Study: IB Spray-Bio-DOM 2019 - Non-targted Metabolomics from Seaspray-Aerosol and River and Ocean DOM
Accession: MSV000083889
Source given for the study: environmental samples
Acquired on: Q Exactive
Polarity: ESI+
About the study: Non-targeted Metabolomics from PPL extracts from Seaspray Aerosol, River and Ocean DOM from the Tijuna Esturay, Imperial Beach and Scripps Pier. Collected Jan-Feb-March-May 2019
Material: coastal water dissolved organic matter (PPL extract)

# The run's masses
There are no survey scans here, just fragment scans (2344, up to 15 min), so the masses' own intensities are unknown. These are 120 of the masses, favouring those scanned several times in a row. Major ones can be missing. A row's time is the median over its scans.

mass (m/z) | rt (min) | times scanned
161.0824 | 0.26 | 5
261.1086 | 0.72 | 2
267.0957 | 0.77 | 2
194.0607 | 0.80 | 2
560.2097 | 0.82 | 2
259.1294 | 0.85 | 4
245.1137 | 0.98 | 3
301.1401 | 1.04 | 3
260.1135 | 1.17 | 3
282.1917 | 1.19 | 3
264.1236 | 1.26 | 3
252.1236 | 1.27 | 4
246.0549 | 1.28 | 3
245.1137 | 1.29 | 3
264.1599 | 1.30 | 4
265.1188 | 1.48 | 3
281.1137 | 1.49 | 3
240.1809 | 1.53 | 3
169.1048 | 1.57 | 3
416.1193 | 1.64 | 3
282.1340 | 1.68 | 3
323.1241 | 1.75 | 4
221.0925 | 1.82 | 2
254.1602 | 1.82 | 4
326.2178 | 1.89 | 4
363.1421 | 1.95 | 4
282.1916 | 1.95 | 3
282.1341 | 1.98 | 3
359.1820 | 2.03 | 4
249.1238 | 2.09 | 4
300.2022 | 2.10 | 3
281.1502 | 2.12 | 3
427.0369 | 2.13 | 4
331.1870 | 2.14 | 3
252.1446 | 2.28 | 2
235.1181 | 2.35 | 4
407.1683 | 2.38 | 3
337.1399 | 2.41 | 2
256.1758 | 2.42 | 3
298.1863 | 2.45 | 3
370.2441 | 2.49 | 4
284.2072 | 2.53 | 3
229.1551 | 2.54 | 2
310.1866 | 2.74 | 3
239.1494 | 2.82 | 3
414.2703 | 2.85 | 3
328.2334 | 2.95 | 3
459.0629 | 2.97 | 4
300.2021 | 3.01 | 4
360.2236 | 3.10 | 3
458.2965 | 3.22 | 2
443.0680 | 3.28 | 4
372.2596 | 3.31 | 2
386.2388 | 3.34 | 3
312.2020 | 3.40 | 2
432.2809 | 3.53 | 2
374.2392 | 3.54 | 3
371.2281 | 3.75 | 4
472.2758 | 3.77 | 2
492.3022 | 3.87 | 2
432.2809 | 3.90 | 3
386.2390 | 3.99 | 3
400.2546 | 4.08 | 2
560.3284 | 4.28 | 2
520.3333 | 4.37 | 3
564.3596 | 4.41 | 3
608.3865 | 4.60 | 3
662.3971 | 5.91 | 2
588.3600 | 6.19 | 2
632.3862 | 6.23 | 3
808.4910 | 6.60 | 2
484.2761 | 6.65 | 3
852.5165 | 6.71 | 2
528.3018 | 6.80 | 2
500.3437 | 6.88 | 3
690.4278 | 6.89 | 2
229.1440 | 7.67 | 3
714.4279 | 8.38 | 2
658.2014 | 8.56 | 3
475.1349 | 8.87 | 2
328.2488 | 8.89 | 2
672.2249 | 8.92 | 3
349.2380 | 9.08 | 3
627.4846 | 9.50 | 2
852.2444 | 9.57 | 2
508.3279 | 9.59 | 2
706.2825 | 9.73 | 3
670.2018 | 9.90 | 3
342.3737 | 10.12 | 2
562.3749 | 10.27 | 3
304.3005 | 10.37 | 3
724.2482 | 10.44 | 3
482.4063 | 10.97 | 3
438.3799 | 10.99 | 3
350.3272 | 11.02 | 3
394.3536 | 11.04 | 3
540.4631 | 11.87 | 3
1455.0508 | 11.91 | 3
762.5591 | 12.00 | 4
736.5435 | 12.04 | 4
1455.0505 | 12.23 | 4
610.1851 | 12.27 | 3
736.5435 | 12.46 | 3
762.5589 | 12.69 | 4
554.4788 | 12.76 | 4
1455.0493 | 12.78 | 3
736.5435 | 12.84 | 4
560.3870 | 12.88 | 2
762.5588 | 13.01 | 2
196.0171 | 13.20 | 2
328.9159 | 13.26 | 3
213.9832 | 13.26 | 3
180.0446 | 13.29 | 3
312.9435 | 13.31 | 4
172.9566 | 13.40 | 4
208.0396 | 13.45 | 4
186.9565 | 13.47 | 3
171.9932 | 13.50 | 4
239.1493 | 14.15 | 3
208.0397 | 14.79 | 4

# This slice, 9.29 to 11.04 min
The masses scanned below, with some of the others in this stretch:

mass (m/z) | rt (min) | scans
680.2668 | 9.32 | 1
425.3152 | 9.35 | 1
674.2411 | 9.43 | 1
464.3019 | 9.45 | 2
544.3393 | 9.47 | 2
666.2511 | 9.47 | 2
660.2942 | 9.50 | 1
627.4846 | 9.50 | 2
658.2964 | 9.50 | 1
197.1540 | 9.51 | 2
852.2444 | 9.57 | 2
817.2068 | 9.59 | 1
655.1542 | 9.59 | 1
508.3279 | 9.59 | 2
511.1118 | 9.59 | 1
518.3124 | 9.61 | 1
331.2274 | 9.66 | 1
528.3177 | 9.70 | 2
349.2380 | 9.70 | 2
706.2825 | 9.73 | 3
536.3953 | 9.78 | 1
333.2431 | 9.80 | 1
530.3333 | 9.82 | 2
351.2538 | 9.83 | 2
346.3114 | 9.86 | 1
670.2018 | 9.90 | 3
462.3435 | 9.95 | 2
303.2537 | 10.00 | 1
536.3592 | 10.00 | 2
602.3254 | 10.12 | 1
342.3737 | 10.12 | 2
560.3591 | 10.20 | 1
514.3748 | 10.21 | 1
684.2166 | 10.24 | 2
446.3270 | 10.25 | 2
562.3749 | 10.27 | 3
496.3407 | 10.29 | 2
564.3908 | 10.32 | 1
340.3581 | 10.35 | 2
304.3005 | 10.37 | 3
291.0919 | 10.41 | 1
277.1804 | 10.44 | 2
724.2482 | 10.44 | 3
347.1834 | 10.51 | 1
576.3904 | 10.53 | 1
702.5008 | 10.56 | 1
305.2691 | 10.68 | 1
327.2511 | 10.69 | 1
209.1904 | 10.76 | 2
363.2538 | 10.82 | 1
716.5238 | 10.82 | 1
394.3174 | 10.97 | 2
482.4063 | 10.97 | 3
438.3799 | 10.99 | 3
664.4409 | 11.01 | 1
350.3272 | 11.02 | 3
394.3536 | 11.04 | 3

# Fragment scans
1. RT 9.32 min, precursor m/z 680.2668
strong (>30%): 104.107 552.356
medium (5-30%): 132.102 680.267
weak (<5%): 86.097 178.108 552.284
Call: Small ions: 132.102 C6H14NO2+, 104.107 C5H14NO+. Possible markers: 104.107 (choline). No confident formula. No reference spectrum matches.

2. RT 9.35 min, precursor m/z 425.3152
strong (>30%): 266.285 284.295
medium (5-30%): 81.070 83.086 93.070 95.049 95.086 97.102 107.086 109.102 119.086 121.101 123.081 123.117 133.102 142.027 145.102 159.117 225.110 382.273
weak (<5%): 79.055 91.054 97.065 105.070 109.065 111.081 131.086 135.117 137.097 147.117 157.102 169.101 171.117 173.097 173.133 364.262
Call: C20H46N2O5P+; most likely C20H45N2O5P as [M+H]+. No structure assigned. (p = 0.90).
Assigned peaks: 81.070: C6H9+; 83.086: C6H11+; 93.070: C7H9+; 95.049: C6H7O+; 95.086: C7H11+; 97.065: C6H9O+; 97.102: C7H13+; 105.070: C8H9+; 107.086: C8H11+; 109.102: C8H13+; 119.086: C9H11+; 121.101: C9H13+; 123.081: C8H11O+; 123.117: C9H15+; 137.097: C9H13O+; 142.027: C2H9NO4P+; 145.102: C11H13+; 157.102: C12H13+; 159.117: C12H15+; 171.117: C13H15+; 266.285: C18H36N+; 284.295: C18H38NO+; 382.273: C18H41NO5P+ (loss of C2H5N)
Ranked candidates for C20H45N2O5P [M+H]+: CCCCCCCCCCCCCCCC(O)C(N)COP(=O)(O)OCCN (in silico): 19%; other: 81%

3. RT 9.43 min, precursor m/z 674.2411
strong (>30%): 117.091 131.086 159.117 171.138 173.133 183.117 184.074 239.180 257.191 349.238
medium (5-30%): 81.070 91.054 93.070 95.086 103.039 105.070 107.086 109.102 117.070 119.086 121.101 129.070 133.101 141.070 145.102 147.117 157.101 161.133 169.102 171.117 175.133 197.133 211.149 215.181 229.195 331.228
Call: Small ions: 173.133 C13H17+, 171.138 C10H19O2+, 171.117 C13H15+, 169.102 C13H13+, 161.133 C12H17+, 159.117 C12H15+, 157.101 C12H13+, 147.117 C11H15+, 145.102 C11H13+, 141.070 C11H9+, 131.086 C10H11+, 129.070 C10H9+, 121.101 C9H13+, 119.086 C9H11+, 117.091 C6H13O2+, 117.070 C9H9+, 109.102 C8H13+, 107.086 C8H11+, 105.070 C8H9+, 103.039 C4H7O3+, 95.086 C7H11+, 93.070 C7H9+, 91.054 C7H7+, 81.070 C6H9+. Possible markers: 91.054 (benzyl or tropylium). Candidate ion formulas, none certain: C28H40N3O16+ 0.19. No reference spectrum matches.

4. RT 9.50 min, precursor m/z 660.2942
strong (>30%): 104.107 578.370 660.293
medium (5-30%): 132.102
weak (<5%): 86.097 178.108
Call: Small ions: 132.102 C6H14NO2+, 104.107 C5H14NO+. Possible markers: 104.107 (choline). No confident formula. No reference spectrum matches.

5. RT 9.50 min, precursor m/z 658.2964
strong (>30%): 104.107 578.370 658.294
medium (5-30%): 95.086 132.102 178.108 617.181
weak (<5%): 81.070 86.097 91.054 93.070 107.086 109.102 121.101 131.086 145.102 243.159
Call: Small ions: 132.102 C6H14NO2+, 104.107 C5H14NO+, 95.086 C7H11+. Possible markers: 104.107 (choline). No confident formula. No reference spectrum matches.

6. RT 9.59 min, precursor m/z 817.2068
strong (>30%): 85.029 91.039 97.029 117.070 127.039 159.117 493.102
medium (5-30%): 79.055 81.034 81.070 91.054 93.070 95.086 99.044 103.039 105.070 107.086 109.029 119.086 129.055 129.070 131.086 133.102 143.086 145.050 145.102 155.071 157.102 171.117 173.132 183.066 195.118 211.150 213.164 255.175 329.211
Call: Mass differences fit C12H20O10 to 493.102. Small ions: 173.132 C13H17+, 171.117 C13H15+, 159.117 C12H15+, 157.102 C12H13+, 155.071 C8H11O3+, 145.102 C11H13+, 145.050 C6H9O4+, 143.086 C11H11+, 131.086 C10H11+, 129.070 C10H9+, 129.055 C6H9O3+, 127.039 C6H7O3+, 119.086 C9H11+, 117.070 C9H9+, 109.029 C6H5O2+, 107.086 C8H11+, 105.070 C8H9+, 103.039 C4H7O3+, 99.044 C5H7O2+, 97.029 C5H5O2+, 95.086 C7H11+, 93.070 C7H9+, 91.054 C7H7+, 91.039 C3H7O3+, 85.029 C4H5O2+, 81.070 C6H9+, 81.034 C5H5O+, 79.055 C6H7+. Possible markers: 91.054 (benzyl or tropylium). No confident formula. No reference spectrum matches.

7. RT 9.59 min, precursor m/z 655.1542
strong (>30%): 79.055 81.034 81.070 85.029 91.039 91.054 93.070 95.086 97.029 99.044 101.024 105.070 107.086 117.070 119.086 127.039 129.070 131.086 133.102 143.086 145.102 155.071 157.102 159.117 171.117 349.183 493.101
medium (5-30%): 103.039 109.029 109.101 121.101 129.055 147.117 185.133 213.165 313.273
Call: Mass differences fit C6H10O5 to 493.101. Small ions: 171.117 C13H15+, 159.117 C12H15+, 157.102 C12H13+, 155.071 C8H11O3+, 147.117 C11H15+, 145.102 C11H13+, 143.086 C11H11+, 131.086 C10H11+, 129.070 C10H9+, 129.055 C6H9O3+, 127.039 C6H7O3+, 121.101 C9H13+, 119.086 C9H11+, 117.070 C9H9+, 109.101 C8H13+, 109.029 C6H5O2+, 107.086 C8H11+, 105.070 C8H9+, 103.039 C4H7O3+, 101.024 C4H5O3+, 99.044 C5H7O2+, 97.029 C5H5O2+, 95.086 C7H11+, 93.070 C7H9+, 91.054 C7H7+, 91.039 C3H7O3+, 85.029 C4H5O2+, 81.070 C6H9+, 81.034 C5H5O+, 79.055 C6H7+. Possible markers: 91.054 (benzyl or tropylium). No confident formula. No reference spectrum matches.

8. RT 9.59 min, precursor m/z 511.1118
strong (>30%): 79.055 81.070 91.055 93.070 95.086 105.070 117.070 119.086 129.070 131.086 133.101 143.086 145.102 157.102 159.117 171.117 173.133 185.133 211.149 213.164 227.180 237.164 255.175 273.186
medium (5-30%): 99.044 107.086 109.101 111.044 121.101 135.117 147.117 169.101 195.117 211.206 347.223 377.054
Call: Small ions: 173.133 C13H17+, 171.117 C13H15+, 169.101 C13H13+, 159.117 C12H15+, 157.102 C12H13+, 147.117 C11H15+, 145.102 C11H13+, 143.086 C11H11+, 135.117 C10H15+, 131.086 C10H11+, 129.070 C10H9+, 121.101 C9H13+, 119.086 C9H11+, 117.070 C9H9+, 111.044 C6H7O2+, 109.101 C8H13+, 107.086 C8H11+, 105.070 C8H9+, 99.044 C5H7O2+, 95.086 C7H11+, 93.070 C7H9+, 91.055 C7H7+, 81.070 C6H9+, 79.055 C6H7+. Possible markers: 91.055 (benzyl or tropylium). No confident formula. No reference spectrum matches.

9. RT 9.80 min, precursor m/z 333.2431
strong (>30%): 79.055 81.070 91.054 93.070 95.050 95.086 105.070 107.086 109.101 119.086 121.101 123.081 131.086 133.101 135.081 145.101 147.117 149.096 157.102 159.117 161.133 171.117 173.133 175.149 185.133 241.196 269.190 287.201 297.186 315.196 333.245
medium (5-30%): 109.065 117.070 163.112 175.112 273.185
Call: Composition C21H33O3+; not identified further. (p = 1.00).
Assigned peaks: 79.055: C6H7+; 81.070: C6H9+; 91.054: C7H7+; 93.070: C7H9+; 95.050: C6H7O+; 95.086: C7H11+; 105.070: C8H9+; 107.086: C8H11+; 109.065: C7H9O+; 109.101: C8H13+; 117.070: C9H9+; 119.086: C9H11+; 121.101: C9H13+; 123.081: C8H11O+; 131.086: C10H11+; 135.081: C9H11O+; 145.101: C11H13+; 147.117: C11H15+; 149.096: C10H13O+; 157.102: C12H13+; 159.117: C12H15+; 161.133: C12H17+; 163.112: C11H15O+; 171.117: C13H15+; 173.133: C13H17+; 175.112: C12H15O+; 175.149: C13H19+; 185.133: C14H17+; 241.196: C18H25+ (loss of C3H8O3); 269.190: C19H25O+; 273.185: C18H25O2+ (loss of C3H8O); 287.201: C19H27O2+ (loss of C2H6O); 333.245: C21H33O3+ (precursor)

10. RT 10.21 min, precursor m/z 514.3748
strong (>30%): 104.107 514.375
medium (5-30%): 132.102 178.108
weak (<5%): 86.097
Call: Tentatively LDGCC 18:2, CCCCCC=CCC=CCCCCCCCC(=O)OCC(O)COC(OCC[N+](C)(C)C)C(=O)[O-] or a related isomer (C28H51NO7, [M+H]+). (p = 0.53). Likely class: Fatty Acyls.
Assigned peaks: 86.097: C5H12N+; 104.107: C5H14NO+; 132.102: C6H14NO2+; 178.108: C7H16NO4+; 514.375: C28H52NO7+ (precursor)

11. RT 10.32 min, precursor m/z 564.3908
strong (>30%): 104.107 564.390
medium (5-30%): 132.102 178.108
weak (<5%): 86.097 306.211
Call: Ion formula probably C32H54NO7+. This ion alone may not settle the call. (p = 0.75).
Assigned peaks: 86.097: C5H12N+; 104.107: C5H14NO+; 132.102: C6H14NO2+; 178.108: C7H16NO4+; 564.390: C32H54NO7+ (precursor)

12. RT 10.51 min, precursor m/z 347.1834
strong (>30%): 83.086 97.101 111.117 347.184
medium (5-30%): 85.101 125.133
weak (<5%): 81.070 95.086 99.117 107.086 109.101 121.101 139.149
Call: Ion formula probably C18H28NaO5+. This ion alone may not settle the call. (p = 0.73).
Assigned peaks: 81.070: C6H9+; 83.086: C6H11+; 85.101: C6H13+; 95.086: C7H11+; 97.101: C7H13+; 109.101: C8H13+; 111.117: C8H15+; 125.133: C9H17+; 139.149: C10H19+; 347.184: C18H28NaO5+ (precursor)

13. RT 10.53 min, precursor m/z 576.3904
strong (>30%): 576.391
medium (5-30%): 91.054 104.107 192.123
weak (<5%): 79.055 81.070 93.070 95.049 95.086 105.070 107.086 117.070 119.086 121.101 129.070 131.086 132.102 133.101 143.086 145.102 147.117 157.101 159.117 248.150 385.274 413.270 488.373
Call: Composition C33H54NO7+; not identified further. (p = 0.99).
Assigned peaks: 79.055: C6H7+; 81.070: C6H9+; 91.054: C7H7+; 93.070: C7H9+; 95.049: C6H7O+; 95.086: C7H11+; 104.107: C5H14NO+; 105.070: C8H9+; 107.086: C8H11+; 117.070: C9H9+; 119.086: C9H11+; 121.101: C9H13+; 129.070: C10H9+; 131.086: C10H11+; 132.102: C6H14NO2+; 143.086: C11H11+; 145.102: C11H13+; 159.117: C12H15+; 192.123: C8H18NO4+; 248.150: C11H22NO5+; 385.274: C25H37O3+; 413.270: C26H37O4+; 576.391: C33H54NO7+ (precursor)

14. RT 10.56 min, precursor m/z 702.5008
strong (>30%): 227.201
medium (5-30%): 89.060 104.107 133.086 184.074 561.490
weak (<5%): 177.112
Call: Composition C34H72NO13+; not identified further. (p = 0.99).
Assigned peaks: 89.060: C4H9O2+; 227.201: C14H27O2+

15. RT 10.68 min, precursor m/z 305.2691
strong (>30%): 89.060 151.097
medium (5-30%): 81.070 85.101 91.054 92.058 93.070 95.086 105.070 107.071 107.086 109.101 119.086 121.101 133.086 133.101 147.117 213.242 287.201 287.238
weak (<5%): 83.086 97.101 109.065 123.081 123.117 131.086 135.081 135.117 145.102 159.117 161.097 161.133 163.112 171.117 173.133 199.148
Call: Tentatively 2-[2-(2-undecoxyethoxy)ethoxy]ethanol, CCCCCCCCCCCOCCOCCOCCO or a related isomer (C17H36O4, [M+H]+). (p = 0.67).
Assigned peaks: 81.070: C6H9+; 83.086: C6H11+; 85.101: C6H13+; 91.054: C7H7+; 93.070: C7H9+; 95.086: C7H11+; 105.070: C8H9+; 107.071: C4H11O3+; 107.086: C8H11+; 109.101: C8H13+; 119.086: C9H11+; 121.101: C9H13+; 123.117: C9H15+; 135.117: C10H15+; 147.117: C11H15+; 151.097: C6H15O4+

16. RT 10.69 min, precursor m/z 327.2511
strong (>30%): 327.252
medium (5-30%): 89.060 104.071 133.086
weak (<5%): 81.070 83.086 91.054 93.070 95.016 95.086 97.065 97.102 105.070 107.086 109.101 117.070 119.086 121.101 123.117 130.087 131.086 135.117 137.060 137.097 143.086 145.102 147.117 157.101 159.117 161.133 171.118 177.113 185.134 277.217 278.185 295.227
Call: Comes out with scan 15, and the two masses fit one molecule, C17H36O4, as [M+H]+ there and [M+Na]+ here. That would make the ion C17H36NaO4+.
Assigned peaks: 81.070: C6H9+; 83.086: C6H11+; 91.054: C7H7+; 93.070: C7H9+; 95.086: C7H11+; 97.065: C6H9O+; 97.102: C7H13+; 105.070: C8H9+; 107.086: C8H11+; 109.101: C8H13+; 119.086: C9H11+; 121.101: C9H13+; 123.117: C9H15+; 135.117: C10H15+; 147.117: C11H15+; 327.252: C17H36NaO4+ (precursor)

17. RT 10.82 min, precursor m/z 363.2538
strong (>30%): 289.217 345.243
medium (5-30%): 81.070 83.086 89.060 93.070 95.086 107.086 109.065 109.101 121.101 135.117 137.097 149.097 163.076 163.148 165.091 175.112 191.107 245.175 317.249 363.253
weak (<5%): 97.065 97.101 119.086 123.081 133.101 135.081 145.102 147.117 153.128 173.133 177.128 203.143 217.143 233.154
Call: Composition C22H35O4+; not identified further. (p = 0.99).
Assigned peaks: 81.070: C6H9+; 83.086: C6H11+; 93.070: C7H9+; 95.086: C7H11+; 97.065: C6H9O+; 107.086: C8H11+; 109.065: C7H9O+; 109.101: C8H13+; 121.101: C9H13+; 135.081: C9H11O+; 135.117: C10H15+; 137.097: C9H13O+; 149.097: C10H13O+; 163.076: C10H11O2+; 163.148: C12H19+; 165.091: C10H13O2+; 175.112: C12H15O+; 191.107: C12H15O2+; 203.143: C14H19O+; 217.143: C11H21O4+; 245.175: C13H25O4+; 289.217: C19H29O2+ (loss of C3H6O2); 317.249: C21H33O2+ (loss of CH2O2); 345.243: C22H33O3+ (loss of H2O); 363.253: C22H35O4+ (precursor)

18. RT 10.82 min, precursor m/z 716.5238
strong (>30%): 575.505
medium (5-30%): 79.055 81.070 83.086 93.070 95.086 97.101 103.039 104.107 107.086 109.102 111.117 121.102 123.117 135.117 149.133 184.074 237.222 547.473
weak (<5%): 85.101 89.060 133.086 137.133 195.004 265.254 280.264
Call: Composition C39H75NO8P+; not identified further. (p = 1.00). Likely class: Glycerophospholipids.
Assigned peaks: 79.055: C6H7+; 81.070: C6H9+; 83.086: C6H11+; 93.070: C7H9+; 95.086: C7H11+; 97.101: C7H13+; 103.039: C4H7O3+; 104.107: C5H14NO+; 107.086: C8H11+; 109.102: C8H13+; 111.117: C8H15+; 121.102: C9H13+; 123.117: C9H15+; 135.117: C10H15+; 149.133: C11H17+; 184.074: C5H15NO4P+; 237.222: C16H29O+; 280.264: C18H34NO+; 547.473: C35H63O4+; 575.505: C37H67O4+

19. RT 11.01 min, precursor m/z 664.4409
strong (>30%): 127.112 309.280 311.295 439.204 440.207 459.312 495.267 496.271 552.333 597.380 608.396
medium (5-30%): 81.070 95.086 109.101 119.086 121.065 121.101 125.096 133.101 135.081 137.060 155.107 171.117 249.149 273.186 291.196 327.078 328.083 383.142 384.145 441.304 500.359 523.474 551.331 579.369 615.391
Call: Small ions: 171.117 C13H15+, 155.107 C9H15O2+, 137.060 C8H9O2+, 135.081 C9H11O+, 127.112 C8H15O+, 125.096 C8H13O+, 121.101 C9H13+, 121.065 C8H9O+, 119.086 C9H11+, 109.101 C8H13+, 95.086 C7H11+, 81.070 C6H9+. No confident formula. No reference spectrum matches.

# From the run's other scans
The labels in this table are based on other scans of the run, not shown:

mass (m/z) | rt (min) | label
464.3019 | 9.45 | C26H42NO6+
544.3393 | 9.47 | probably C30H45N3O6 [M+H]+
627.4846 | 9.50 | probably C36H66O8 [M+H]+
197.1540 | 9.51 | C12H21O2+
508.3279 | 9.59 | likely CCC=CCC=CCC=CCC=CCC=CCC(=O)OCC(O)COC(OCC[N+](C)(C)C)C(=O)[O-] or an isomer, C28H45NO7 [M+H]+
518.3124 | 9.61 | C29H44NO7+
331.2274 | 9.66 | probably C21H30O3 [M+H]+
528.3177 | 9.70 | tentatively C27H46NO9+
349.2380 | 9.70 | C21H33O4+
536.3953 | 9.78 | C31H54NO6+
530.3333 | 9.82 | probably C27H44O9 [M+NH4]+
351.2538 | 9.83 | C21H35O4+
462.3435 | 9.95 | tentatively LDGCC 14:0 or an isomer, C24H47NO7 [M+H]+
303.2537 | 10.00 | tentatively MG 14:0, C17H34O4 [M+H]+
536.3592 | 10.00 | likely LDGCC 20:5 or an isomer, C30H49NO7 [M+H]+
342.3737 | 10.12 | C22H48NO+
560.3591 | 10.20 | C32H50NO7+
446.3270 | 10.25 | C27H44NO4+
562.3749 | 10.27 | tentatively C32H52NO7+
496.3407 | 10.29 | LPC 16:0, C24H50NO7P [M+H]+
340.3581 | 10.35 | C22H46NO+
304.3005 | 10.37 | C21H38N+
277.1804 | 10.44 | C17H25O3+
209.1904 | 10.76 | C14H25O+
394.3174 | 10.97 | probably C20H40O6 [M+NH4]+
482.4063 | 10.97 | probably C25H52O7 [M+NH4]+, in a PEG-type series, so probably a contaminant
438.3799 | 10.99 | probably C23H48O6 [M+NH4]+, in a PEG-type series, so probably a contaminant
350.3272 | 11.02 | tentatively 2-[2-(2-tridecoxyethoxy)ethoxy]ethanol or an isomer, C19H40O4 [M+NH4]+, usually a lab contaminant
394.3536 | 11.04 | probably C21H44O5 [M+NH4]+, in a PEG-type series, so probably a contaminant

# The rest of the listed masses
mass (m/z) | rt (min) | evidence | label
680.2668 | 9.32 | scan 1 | no label
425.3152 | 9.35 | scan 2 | probably C20H45N2O5P [M+H]+
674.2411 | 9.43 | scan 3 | no label
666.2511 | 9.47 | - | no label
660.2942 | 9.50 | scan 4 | no label
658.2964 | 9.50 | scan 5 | no label
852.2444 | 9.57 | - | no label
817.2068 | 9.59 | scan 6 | no label
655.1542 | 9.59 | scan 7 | no label
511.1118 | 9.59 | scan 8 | no label
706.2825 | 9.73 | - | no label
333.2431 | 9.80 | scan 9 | C21H33O3+
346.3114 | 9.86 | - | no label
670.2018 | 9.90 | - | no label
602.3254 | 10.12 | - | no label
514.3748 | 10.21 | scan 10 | tentatively LDGCC 18:2 or an isomer, C28H51NO7 [M+H]+
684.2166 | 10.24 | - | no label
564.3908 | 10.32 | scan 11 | tentatively C32H54NO7+
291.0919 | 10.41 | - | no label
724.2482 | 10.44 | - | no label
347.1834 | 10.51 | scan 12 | tentatively C18H28NaO5+
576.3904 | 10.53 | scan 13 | C33H54NO7+
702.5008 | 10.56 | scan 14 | C34H72NO13+
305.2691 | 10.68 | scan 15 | tentatively 2-[2-(2-undecoxyethoxy)ethoxy]ethanol or an isomer, C17H36O4 [M+H]+, usually a lab contaminant
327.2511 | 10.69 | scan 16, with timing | probably [M+Na]+ of the molecule that gives 305.2691 (tentatively 2-[2-(2-undecoxyethoxy)ethoxy]ethanol or an isomer), usually a lab contaminant
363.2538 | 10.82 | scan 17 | C22H35O4+
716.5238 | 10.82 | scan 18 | C39H75NO8P+
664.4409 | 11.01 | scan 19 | no label

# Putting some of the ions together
- At 10.68 min, 2 masses probably come from one molecule, tentatively 2-[2-(2-undecoxyethoxy)ethoxy]ethanol or an isomer (C17H36O4), usually a lab contaminant: 305.2691 [M+H]+ and 327.2511 [M+Na]+.